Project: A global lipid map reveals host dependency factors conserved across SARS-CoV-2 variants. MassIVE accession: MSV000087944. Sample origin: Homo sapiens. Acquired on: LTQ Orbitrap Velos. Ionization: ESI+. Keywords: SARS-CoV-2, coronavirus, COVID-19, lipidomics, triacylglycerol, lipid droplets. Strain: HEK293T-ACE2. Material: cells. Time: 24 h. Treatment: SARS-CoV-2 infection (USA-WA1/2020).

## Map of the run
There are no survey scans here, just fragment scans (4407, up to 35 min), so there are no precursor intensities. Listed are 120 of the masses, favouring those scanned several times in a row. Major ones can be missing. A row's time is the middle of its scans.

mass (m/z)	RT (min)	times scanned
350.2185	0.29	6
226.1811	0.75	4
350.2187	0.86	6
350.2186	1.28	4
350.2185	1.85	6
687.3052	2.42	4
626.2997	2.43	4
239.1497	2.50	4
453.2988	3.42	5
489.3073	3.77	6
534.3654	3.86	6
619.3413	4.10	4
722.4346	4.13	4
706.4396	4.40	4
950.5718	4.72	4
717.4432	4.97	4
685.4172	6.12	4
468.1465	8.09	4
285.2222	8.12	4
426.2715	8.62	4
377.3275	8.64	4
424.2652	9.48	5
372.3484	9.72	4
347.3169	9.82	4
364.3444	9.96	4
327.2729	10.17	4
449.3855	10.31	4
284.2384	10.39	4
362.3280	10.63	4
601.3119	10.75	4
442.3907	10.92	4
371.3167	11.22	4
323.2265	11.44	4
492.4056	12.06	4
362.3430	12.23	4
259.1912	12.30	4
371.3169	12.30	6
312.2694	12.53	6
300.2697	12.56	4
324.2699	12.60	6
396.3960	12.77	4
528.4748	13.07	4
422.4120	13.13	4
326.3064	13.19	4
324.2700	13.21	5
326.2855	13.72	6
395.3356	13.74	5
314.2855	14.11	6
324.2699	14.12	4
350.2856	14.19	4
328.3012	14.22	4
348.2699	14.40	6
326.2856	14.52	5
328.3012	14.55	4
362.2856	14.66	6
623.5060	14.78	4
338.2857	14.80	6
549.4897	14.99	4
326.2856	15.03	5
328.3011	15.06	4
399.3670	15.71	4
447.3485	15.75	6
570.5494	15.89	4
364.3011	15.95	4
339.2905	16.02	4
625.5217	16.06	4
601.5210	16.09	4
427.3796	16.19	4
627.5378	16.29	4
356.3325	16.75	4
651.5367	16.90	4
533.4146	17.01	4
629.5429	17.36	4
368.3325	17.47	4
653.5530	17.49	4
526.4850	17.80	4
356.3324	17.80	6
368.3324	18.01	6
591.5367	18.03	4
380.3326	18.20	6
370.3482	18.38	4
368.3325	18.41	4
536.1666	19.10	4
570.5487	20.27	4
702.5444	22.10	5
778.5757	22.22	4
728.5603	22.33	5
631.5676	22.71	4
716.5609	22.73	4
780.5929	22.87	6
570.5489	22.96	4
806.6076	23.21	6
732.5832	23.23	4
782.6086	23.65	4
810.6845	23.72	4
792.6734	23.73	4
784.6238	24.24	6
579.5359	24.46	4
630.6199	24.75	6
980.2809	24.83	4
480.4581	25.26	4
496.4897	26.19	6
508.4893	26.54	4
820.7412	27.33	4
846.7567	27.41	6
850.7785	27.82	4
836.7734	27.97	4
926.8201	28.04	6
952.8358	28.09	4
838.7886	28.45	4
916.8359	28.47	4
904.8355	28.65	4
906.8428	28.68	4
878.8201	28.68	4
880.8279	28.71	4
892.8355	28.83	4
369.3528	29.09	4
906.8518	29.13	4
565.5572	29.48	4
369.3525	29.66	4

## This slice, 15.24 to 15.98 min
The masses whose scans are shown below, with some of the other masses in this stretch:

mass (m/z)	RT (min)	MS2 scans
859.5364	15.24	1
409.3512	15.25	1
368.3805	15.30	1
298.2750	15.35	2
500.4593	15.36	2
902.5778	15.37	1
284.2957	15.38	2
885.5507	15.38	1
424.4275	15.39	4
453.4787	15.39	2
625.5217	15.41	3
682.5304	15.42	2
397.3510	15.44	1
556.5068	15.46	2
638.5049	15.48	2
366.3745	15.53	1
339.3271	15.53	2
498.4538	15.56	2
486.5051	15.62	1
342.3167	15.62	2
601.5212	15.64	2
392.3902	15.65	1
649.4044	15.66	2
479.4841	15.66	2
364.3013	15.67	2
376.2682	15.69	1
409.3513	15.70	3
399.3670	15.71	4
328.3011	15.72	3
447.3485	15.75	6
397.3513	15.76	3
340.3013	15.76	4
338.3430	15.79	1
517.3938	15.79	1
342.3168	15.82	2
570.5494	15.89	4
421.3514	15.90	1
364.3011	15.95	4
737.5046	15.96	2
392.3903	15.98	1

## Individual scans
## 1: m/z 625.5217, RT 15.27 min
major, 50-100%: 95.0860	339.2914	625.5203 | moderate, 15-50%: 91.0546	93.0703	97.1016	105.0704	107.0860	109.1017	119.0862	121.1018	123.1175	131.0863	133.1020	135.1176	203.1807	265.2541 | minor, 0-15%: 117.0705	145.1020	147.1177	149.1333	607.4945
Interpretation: Assigned ions: 339.2914 C21H39O3+, 95.0860 C7H11+. Likely formula C41H70O5 ([M+H-H2O]+, ion C41H69O4+). Estimated probability 0.98. Likely class: Glycerolipids.

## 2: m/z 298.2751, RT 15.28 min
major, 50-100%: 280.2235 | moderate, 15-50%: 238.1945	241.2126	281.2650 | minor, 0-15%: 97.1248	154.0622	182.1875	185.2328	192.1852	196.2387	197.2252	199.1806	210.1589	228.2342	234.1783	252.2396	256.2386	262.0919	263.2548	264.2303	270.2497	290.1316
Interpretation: Best ion formula, uncertain: C18H36NO2+. Much of the strong signal is not assigned to this ion.

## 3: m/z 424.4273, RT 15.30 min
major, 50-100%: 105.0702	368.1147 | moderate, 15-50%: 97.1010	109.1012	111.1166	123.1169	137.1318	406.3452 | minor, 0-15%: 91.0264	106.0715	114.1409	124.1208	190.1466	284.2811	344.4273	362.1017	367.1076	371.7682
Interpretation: By mass alone: 123.1169 C9H15+, 109.1012 C8H13+, 105.0702 C8H9+, 97.1010 C7H13+.

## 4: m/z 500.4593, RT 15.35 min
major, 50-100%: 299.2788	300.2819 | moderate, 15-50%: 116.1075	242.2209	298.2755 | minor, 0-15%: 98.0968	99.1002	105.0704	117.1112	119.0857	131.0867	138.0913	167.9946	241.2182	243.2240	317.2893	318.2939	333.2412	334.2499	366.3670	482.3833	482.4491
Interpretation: Neutral losses: H2O to 482.4491. By mass alone: 116.1075 C6H14NO+, 105.0704 C8H9+, 98.0968 C6H12N+.

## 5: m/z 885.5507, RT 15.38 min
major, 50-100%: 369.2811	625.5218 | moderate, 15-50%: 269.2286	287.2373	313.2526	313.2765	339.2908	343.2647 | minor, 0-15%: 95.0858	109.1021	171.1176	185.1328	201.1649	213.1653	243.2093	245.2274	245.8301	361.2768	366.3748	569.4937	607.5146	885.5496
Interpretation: Fragments: 625.5218 C41H69O4+, 369.2811 C25H37O2+. Likely formula C47H81O13P ([M+H]+, ion C47H82O13P+). Estimated probability 0.90. Likely class: Glycerophospholipids.

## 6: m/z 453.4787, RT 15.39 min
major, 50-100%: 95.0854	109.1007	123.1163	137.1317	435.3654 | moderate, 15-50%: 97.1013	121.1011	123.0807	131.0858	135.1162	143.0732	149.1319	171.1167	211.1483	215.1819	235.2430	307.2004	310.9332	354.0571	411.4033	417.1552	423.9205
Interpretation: Best ion formula, uncertain: C29H61N2O+. A better scan would help confirm this.

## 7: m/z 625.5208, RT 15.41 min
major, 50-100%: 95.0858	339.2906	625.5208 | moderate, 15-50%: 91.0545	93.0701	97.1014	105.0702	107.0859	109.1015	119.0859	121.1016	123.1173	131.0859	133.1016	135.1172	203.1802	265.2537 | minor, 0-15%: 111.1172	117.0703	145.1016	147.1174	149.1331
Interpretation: Ion formula C41H69O4+; adduct and structure open. Estimated probability 0.98. Likely class: Glycerolipids.

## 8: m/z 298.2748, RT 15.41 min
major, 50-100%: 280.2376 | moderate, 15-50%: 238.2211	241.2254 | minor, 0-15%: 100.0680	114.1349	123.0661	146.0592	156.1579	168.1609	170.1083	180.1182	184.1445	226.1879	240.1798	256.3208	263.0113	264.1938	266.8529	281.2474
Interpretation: Ion formula C18H36NO2+; adduct and structure open.

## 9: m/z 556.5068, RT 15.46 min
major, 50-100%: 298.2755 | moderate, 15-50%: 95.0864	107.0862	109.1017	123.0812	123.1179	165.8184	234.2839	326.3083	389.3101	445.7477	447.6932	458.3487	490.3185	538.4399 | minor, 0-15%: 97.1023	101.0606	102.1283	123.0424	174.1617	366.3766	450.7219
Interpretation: By mass alone: 123.1179 C9H15+, 123.0812 C8H11O+, 109.1017 C8H13+, 107.0862 C8H11+, 95.0864 C7H11+.

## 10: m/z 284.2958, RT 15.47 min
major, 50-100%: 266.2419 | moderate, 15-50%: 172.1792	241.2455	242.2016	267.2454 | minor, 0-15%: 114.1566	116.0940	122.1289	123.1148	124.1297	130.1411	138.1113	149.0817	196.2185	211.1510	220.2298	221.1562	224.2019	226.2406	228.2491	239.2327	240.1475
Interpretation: Best ion formula, uncertain: C18H38NO+. Much of the strong signal is not assigned to this ion.

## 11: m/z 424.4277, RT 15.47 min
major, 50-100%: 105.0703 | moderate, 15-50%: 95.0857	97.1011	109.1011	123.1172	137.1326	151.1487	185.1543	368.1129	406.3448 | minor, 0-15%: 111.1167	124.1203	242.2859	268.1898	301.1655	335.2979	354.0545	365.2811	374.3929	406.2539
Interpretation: Formula candidates: C26H54N3O+ 0.23. By mass alone: 123.1172 C9H15+, 109.1011 C8H13+, 105.0703 C8H9+, 97.1011 C7H13+, 95.0857 C7H11+.

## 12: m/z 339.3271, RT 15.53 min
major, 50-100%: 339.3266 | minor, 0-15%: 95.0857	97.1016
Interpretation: Likely formula C22H42O2 ([M+H]+, ion C22H43O2+). A better scan would help confirm this. Estimated probability 0.84.

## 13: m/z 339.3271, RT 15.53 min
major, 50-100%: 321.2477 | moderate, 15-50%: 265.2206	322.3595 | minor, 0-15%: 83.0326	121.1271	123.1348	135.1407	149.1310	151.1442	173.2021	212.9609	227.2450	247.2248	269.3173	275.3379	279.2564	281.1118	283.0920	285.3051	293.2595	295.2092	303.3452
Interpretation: Ion formula C22H43O2+; adduct and structure open. A better scan would help confirm this. Much of the strong signal is not assigned to this ion.

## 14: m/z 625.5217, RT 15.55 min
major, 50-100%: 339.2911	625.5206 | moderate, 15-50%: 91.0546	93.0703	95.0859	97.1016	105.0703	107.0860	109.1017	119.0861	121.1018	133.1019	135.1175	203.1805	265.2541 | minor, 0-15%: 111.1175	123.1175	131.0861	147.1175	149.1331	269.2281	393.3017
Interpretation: Fragments: 339.2911 C21H39O3+, 121.1018 C9H13+, 119.0861 C9H11+, 95.0859 C7H11+. Likely formula C41H70O5 ([M+H-H2O]+, ion C41H69O4+). Estimated probability 0.98. Likely class: Glycerolipids.

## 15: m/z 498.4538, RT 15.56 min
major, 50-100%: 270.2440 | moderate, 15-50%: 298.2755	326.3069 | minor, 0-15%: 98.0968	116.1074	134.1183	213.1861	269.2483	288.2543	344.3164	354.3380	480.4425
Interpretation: Assigned ions: 326.3069 C20H40NO2+, 270.2440 C16H32NO2+. Ion formula C30H60NO4+; adduct and structure open. Estimated probability 0.98.

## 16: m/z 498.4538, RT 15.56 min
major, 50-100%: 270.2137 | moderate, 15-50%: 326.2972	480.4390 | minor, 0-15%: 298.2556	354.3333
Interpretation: Ion formula C30H60NO4+; adduct and structure open. A better scan would help confirm this. Much of the strong signal is not assigned to this ion.

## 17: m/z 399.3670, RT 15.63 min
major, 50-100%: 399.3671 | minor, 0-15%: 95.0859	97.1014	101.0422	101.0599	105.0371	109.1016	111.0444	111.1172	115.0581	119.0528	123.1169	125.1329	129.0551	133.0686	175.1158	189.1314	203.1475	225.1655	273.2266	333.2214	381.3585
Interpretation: Peaks explained: 189.1314 C10H21OS+, 175.1158 C9H19OS+, 133.0686 C6H13OS+, 125.1329 C9H17+, 111.1172 C8H15+, 97.1014 C7H13+. Best ion formula, uncertain: C25H51OS+. Estimated probability 0.69.

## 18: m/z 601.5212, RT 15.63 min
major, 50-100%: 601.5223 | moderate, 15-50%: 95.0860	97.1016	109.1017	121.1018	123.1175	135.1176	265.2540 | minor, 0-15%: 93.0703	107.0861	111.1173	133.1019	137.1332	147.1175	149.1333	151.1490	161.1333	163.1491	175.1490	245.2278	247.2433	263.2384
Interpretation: Peaks explained: 123.1175 C9H15+, 121.1018 C9H13+, 109.1017 C8H13+, 95.0860 C7H11+. Likely formula C39H70O5 ([M+H-H2O]+, ion C39H69O4+). Estimated probability 0.84.

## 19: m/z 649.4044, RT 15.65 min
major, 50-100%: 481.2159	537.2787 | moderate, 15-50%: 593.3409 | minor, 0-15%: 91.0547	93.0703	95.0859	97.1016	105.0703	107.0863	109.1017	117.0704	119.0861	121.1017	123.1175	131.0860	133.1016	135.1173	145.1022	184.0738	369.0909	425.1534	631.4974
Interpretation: Neutral losses: C4H8 to 593.3409. By mass alone: 121.1017 C9H13+, 109.1017 C8H13+, 95.0859 C7H11+.

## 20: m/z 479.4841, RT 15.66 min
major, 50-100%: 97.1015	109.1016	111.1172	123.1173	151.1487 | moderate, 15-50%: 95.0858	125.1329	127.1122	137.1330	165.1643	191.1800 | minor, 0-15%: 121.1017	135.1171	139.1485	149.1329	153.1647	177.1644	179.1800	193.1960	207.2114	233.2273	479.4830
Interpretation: Formula candidates: C32H63O2+ 0.90. Assuming C32H63O2+: assigned ions: 111.1172 C8H15+, 109.1016 C8H13+, 97.1015 C7H13+.

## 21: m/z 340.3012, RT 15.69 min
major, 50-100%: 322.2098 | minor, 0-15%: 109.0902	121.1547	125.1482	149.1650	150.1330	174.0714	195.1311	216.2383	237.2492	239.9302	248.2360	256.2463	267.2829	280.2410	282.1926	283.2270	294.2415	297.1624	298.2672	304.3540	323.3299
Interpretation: Best ion formula, uncertain: C24H38N+. A better scan would help confirm this. Much of the strong signal is not assigned to this ion.

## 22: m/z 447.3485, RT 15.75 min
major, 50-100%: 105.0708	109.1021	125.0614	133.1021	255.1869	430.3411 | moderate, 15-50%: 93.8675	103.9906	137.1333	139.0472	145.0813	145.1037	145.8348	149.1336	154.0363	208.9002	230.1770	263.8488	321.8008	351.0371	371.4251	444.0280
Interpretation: Fragments: 133.1021 C10H13+, 109.1021 C8H13+, 105.0708 C8H9+. Ion formula C28H47O4+; adduct and structure open.

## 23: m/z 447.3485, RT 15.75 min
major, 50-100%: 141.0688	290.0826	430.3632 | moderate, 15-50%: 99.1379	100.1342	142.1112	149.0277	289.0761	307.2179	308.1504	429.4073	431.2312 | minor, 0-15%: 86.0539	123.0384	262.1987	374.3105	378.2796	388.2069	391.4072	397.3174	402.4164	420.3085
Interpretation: Best ion formula, uncertain: C28H47O4+. A better scan would help confirm this. Much of the strong signal is not assigned to this ion.

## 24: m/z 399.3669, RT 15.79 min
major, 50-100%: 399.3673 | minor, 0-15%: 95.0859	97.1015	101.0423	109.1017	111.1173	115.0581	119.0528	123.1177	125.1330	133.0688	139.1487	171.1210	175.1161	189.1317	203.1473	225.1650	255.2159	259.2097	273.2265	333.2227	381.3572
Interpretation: Peaks explained: 381.3572 C25H49S+, 175.1161 C9H19OS+, 125.1330 C9H17+, 111.1173 C8H15+, 101.0423 C5H9S+, 97.1015 C7H13+. Best ion formula, uncertain: C25H51OS+. Estimated probability 0.69.

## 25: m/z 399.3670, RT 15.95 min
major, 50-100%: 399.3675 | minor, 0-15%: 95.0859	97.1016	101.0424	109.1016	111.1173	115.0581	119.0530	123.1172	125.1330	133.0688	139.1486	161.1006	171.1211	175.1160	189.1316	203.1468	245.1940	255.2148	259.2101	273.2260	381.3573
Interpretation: Fragments: 111.1173 C8H15+, 97.1016 C7H13+. Best ion formula, uncertain: C25H51OS+. Estimated probability 0.69.

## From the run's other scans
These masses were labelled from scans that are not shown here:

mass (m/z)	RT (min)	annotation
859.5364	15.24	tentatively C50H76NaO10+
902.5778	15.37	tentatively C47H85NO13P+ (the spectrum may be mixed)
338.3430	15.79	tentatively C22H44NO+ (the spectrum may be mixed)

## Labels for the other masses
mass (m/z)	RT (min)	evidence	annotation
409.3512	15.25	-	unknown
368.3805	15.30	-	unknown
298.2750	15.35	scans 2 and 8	tentatively C18H36NO2+ (the spectrum may be mixed)
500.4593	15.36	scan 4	unknown
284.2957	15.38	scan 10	tentatively C18H38NO+ (the spectrum may be mixed)
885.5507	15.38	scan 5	probably C47H81O13P [M+H]+
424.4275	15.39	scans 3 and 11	unknown
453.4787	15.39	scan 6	tentatively C29H61N2O+
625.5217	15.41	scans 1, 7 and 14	probably C41H70O5 [M+H-H2O]+
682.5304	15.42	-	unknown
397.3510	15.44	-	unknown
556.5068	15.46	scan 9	unknown
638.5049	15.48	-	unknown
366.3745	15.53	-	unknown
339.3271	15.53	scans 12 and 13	probably C22H42O2 [M+H]+
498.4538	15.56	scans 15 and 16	C30H60NO4+
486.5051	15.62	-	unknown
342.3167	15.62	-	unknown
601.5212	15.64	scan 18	probably C39H70O5 [M+H-H2O]+
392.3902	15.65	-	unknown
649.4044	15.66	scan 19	unknown
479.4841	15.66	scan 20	unknown
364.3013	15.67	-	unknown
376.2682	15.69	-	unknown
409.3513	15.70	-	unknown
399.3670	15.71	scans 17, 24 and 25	tentatively C25H51OS+
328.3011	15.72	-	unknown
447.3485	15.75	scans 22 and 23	probably C28H47O4+
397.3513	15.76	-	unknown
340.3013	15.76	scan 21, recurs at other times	tentatively C24H38N+ (the spectrum may be mixed) (perhaps background, or a peak's tail)
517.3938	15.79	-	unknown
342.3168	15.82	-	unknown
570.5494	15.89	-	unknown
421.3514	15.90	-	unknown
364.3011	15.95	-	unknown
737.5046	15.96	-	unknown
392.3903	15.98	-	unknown